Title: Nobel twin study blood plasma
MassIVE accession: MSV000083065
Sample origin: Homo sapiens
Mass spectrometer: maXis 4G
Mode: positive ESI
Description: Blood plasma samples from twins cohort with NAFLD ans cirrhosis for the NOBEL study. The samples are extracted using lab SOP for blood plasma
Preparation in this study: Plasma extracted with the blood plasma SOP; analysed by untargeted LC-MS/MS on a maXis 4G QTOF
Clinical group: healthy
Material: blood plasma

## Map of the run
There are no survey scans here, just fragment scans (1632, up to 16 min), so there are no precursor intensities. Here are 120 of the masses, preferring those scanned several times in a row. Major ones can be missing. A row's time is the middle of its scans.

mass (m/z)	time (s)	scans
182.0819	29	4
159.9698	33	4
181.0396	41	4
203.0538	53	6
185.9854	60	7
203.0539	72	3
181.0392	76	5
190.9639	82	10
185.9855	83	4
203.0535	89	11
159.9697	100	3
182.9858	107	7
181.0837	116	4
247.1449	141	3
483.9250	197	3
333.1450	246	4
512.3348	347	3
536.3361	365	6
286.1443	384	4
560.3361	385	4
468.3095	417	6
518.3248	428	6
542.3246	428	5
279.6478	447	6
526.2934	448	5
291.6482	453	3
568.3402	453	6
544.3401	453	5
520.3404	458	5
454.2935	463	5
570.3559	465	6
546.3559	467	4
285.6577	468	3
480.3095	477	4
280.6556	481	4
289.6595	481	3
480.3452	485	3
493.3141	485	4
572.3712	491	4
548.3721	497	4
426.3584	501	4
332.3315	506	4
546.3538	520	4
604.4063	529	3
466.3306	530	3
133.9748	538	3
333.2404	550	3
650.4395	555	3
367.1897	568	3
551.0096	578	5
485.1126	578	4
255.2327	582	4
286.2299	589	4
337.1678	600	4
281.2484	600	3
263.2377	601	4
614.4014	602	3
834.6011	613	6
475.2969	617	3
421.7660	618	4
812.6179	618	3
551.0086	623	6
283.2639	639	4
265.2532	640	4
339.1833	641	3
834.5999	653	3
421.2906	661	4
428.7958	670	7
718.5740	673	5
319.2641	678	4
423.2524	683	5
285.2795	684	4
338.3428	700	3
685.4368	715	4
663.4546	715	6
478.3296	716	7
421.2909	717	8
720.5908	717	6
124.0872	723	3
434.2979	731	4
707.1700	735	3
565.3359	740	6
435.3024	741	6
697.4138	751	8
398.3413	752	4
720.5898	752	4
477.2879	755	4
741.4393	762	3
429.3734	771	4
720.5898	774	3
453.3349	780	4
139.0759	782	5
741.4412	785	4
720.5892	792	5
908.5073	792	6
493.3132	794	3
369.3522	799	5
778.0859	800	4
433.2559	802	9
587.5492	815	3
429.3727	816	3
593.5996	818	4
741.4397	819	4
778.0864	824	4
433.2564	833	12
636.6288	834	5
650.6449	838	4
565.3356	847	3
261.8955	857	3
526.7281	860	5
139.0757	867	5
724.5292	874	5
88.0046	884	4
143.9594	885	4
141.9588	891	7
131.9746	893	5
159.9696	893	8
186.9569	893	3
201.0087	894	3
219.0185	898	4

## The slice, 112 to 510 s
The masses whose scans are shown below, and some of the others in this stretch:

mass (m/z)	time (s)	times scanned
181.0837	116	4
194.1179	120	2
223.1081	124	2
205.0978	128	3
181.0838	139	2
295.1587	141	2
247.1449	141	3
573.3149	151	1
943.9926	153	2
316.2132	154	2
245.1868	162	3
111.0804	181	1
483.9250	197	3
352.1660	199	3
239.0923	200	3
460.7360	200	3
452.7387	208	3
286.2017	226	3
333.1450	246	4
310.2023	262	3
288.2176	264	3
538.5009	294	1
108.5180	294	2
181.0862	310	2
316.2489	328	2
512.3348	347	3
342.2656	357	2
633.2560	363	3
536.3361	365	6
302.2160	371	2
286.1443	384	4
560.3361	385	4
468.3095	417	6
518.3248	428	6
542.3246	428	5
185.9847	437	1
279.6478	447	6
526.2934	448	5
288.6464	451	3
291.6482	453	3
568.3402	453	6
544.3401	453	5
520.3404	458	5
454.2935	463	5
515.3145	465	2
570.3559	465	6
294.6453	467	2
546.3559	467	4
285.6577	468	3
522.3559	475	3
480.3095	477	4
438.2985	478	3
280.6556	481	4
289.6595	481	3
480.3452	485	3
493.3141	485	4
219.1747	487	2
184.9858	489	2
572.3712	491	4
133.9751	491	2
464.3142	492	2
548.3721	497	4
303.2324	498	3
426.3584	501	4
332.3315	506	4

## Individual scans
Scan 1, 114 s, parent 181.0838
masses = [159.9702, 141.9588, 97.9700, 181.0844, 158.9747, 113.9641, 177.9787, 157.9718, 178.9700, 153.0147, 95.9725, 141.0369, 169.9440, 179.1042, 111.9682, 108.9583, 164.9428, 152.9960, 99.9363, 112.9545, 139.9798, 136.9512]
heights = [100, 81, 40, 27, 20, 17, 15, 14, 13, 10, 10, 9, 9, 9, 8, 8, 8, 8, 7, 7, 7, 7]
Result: Reads as inorganic or metal-containing ion.

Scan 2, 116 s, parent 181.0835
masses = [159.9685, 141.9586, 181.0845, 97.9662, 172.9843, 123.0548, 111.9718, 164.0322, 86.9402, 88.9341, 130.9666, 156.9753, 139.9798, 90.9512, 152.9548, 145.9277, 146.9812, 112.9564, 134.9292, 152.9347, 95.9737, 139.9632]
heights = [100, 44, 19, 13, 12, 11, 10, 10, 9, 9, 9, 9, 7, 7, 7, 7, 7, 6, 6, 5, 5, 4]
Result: Reads as inorganic or metal-containing ion. A better scan would help confirm this.

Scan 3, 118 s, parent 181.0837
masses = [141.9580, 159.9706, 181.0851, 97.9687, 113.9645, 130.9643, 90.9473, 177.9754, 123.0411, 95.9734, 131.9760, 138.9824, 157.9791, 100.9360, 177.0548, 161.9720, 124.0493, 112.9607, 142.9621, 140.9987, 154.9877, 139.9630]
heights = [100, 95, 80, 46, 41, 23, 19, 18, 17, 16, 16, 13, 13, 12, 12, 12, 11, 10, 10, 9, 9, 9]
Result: Reads as inorganic or metal-containing ion.

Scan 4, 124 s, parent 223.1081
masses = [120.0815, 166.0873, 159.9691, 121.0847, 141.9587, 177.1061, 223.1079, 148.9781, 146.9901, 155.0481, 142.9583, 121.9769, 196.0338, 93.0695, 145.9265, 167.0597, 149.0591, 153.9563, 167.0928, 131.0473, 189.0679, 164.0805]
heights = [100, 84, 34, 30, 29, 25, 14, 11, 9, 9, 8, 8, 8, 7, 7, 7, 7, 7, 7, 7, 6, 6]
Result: Composition C11H15N2O3+; not identified further. A better scan would help confirm this.

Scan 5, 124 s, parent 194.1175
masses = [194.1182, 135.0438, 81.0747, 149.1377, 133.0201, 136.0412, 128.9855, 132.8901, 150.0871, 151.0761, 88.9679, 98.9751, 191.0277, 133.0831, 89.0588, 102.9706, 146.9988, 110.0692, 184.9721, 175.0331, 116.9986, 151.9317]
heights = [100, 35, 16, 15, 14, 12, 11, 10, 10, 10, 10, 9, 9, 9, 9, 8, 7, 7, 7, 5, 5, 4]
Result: Best ion formula, uncertain: C11H16NO2+.

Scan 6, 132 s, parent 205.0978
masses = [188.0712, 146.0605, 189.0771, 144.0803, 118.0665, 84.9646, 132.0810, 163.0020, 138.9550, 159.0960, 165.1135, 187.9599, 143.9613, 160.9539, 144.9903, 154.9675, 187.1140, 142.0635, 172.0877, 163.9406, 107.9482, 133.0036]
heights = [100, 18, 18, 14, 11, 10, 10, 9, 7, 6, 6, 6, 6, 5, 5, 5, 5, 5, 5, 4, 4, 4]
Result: Ion C11H13N2O2+, likely [M+H]+ of C11H12N2O2; structure open. Likely class: Indoles and derivatives.
Peak assignments:
188.0712 C11H10NO2+
146.0605 C9H8NO+
144.0803 C10H10N+
132.0810 C9H10N+
Structure candidates for C11H12N2O2 [M+H]+, most likely first:
Tryptophan, NC(Cc1c[nH]c2ccccc12)C(=O)O: 0.26
not listed: 0.74

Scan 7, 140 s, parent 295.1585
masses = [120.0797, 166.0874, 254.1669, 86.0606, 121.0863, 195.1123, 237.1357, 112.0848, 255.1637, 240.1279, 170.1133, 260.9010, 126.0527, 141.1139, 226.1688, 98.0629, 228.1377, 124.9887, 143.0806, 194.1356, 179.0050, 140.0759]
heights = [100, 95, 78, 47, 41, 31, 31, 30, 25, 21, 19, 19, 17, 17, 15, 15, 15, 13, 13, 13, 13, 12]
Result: Formula: undetermined. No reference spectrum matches.

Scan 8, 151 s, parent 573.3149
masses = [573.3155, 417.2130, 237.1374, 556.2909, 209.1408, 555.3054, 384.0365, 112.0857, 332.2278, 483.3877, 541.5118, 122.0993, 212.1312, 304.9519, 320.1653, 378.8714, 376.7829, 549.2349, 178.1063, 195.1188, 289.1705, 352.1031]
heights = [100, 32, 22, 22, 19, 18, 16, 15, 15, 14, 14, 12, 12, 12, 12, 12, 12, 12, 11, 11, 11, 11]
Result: Best ion formula, uncertain: C27H41N8O6+. A better scan would help confirm this.

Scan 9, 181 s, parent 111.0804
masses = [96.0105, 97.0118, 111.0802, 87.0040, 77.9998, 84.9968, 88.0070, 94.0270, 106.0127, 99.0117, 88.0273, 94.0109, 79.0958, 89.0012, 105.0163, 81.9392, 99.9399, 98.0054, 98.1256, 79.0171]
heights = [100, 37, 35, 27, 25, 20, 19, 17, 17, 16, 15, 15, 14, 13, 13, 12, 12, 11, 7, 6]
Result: Best ion formula, uncertain: C7H11O+. The call may need more than this one scan. Some main peaks are unassigned, so the spectrum may be mixed.

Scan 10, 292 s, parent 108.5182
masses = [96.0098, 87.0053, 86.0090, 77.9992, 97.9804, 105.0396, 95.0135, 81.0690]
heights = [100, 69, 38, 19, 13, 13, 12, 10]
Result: Formula: undetermined. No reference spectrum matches.

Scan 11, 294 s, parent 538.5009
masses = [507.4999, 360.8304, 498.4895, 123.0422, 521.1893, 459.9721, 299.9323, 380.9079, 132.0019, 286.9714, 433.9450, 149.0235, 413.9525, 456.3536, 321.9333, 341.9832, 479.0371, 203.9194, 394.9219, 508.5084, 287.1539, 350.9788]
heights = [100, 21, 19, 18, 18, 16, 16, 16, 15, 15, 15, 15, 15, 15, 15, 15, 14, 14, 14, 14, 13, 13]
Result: Reads as inorganic or metal-containing ion.

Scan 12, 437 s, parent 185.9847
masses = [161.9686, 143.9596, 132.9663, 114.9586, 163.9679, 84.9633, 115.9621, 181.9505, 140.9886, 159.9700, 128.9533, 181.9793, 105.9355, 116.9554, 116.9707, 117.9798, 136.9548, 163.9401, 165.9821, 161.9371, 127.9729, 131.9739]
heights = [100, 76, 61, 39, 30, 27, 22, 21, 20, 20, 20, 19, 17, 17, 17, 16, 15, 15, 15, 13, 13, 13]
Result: Reads as inorganic or metal-containing ion.

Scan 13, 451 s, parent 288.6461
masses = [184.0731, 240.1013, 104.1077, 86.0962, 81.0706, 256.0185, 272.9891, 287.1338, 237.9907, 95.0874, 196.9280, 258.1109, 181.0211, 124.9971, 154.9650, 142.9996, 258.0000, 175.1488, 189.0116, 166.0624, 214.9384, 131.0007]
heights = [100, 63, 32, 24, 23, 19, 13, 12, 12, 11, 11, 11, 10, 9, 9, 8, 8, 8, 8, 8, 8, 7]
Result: Formula: undetermined. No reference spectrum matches.

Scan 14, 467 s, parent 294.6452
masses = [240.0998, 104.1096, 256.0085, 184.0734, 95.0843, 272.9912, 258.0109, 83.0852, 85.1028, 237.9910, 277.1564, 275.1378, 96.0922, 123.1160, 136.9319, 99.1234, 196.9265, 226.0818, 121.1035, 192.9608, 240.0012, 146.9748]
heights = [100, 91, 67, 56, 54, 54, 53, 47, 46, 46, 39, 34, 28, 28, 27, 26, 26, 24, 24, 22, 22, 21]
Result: Formula: undetermined. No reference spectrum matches.

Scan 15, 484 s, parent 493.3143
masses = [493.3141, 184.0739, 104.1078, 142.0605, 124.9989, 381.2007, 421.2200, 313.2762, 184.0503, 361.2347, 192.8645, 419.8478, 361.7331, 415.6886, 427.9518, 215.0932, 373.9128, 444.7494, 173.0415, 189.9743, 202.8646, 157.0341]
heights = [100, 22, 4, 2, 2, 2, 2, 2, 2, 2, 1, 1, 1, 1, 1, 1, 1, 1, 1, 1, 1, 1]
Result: Formula: undetermined. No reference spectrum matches.

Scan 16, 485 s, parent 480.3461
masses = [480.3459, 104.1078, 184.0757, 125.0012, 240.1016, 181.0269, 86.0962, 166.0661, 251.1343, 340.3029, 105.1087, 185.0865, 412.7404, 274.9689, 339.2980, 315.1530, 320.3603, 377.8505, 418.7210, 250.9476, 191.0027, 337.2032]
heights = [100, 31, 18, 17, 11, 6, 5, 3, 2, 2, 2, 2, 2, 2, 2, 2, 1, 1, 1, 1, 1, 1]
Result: Composition C24H51NO6P+; not identified further. A better scan would help confirm this.

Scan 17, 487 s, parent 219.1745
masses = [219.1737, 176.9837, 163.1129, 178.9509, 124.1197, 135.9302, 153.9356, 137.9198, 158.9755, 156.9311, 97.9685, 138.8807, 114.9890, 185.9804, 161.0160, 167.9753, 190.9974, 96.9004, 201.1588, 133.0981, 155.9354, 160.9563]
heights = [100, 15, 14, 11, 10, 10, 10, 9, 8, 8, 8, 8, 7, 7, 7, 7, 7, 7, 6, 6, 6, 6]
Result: Best ion formula, uncertain: C15H23O+. A better scan would help confirm this.

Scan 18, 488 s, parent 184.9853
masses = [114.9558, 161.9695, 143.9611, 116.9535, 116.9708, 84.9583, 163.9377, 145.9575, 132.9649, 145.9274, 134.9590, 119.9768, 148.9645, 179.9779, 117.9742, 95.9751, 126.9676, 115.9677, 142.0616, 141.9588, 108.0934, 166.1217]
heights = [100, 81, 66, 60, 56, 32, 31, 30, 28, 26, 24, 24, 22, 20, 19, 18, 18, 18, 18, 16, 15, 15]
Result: Reads as inorganic or metal-containing ion.

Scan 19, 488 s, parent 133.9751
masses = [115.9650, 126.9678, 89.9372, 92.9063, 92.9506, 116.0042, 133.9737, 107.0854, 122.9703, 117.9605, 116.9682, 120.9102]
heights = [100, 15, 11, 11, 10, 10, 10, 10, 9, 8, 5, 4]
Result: Reads as inorganic or metal-containing ion.

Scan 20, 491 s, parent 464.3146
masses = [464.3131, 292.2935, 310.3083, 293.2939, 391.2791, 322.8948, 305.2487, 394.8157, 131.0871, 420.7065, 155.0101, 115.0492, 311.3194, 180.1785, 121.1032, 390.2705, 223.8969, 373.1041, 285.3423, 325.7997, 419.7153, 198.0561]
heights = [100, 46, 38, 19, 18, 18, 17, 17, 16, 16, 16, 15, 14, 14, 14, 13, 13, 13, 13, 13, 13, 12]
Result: Composition C23H47NO6P+; not identified further. A better scan would help confirm this.

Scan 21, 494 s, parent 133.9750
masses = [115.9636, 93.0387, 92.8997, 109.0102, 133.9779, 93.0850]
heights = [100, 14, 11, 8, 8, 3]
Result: Reads as inorganic or metal-containing ion.

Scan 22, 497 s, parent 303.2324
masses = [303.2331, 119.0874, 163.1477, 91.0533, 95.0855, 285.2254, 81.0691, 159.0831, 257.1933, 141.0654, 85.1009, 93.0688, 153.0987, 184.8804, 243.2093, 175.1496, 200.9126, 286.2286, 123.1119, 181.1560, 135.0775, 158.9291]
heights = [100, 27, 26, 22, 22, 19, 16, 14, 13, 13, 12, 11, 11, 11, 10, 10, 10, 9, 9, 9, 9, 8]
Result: Composition C20H31O2+; not identified further.

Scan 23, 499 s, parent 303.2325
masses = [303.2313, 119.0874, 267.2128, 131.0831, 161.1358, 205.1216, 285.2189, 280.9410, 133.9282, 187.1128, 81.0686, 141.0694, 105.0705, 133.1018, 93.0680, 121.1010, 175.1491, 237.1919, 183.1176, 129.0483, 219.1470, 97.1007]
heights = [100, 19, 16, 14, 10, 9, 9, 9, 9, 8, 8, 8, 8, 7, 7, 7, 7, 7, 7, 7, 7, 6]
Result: Composition C20H31O2+; not identified further.

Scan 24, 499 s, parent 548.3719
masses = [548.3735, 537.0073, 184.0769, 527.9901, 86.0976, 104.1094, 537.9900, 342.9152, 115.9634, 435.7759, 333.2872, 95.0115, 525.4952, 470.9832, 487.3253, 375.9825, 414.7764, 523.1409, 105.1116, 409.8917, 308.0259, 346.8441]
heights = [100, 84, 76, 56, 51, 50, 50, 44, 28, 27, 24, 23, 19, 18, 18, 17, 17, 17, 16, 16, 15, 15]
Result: Best ion formula, uncertain: C28H55NO7P+. Some main peaks are unassigned, so the spectrum may be mixed.

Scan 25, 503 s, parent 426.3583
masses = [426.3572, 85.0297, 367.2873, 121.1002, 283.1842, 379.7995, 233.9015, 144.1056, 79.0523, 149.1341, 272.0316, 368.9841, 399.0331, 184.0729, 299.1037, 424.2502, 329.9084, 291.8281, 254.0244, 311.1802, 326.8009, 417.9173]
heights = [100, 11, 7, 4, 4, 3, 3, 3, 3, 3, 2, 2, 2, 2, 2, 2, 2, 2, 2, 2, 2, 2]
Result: Best ion formula, uncertain: C25H48NO4+. A better scan would help confirm this.

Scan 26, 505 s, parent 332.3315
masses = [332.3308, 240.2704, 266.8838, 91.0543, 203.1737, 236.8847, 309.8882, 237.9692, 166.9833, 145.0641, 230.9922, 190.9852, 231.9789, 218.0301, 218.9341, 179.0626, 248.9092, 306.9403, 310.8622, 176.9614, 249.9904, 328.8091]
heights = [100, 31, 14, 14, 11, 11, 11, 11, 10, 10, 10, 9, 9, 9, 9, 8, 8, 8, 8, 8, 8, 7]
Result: Best ion formula, uncertain: C23H42N+.

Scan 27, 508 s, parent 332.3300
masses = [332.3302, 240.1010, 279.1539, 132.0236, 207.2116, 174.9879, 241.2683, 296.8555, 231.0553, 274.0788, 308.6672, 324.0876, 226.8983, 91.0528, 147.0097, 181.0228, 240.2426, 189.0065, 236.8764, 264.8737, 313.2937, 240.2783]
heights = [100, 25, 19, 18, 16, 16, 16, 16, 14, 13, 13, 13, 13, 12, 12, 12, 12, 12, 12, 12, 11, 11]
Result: Best ion formula, uncertain: C23H42N+. A better scan would help confirm this. Some main peaks are unassigned, so the spectrum may be mixed.

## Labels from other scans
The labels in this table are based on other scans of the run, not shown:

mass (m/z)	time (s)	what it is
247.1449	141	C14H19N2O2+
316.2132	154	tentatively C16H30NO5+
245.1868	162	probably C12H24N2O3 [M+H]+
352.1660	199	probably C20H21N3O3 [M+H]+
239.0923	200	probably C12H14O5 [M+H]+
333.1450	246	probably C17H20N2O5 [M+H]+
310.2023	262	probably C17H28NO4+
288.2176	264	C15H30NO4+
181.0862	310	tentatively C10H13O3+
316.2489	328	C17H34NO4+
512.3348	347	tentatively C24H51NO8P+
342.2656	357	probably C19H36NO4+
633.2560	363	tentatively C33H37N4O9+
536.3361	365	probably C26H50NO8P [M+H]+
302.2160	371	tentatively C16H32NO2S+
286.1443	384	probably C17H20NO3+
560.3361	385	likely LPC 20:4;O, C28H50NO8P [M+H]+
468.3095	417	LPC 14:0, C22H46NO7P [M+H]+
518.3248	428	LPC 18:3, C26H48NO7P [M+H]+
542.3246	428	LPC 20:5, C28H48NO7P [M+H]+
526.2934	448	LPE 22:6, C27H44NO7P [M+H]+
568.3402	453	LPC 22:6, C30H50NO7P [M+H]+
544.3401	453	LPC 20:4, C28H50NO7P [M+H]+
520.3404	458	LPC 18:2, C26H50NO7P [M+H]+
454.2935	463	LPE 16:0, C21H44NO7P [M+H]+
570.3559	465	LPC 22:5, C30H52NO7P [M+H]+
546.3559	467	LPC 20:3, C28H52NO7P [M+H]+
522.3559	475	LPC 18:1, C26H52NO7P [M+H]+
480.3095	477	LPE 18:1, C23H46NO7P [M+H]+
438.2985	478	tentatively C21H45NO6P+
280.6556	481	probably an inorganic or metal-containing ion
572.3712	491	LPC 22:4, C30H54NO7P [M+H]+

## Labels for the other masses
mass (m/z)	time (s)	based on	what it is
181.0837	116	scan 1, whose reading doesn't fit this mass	no label
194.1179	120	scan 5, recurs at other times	tentatively C11H16NO2+ (perhaps background, or a peak's tail)
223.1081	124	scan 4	probably C11H15N2O3+
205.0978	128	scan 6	probably C11H12N2O2 [M+H]+
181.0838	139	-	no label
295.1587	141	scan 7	no label
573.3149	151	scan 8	tentatively C27H41N8O6+
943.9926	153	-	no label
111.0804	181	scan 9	tentatively C7H11O+ (the spectrum may be mixed)
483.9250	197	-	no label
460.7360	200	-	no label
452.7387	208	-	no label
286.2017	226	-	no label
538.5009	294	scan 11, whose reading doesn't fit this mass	no label
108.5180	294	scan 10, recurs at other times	no label (perhaps background, or a peak's tail)
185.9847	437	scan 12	probably an inorganic or metal-containing ion
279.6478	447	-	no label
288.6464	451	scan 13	no label
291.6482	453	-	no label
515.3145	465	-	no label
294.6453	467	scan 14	no label
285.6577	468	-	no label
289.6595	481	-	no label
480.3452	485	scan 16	probably C24H51NO6P+
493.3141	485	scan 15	no label
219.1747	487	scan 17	tentatively C15H23O+
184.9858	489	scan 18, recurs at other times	probably an inorganic or metal-containing ion (perhaps background, or a peak's tail)
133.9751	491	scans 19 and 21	probably an inorganic or metal-containing ion
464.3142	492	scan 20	probably C23H47NO6P+
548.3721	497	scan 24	tentatively C28H55NO7P+ (the spectrum may be mixed)
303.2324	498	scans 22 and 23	probably C20H31O2+
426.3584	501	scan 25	tentatively C25H48NO4+
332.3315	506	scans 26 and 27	tentatively C23H42N+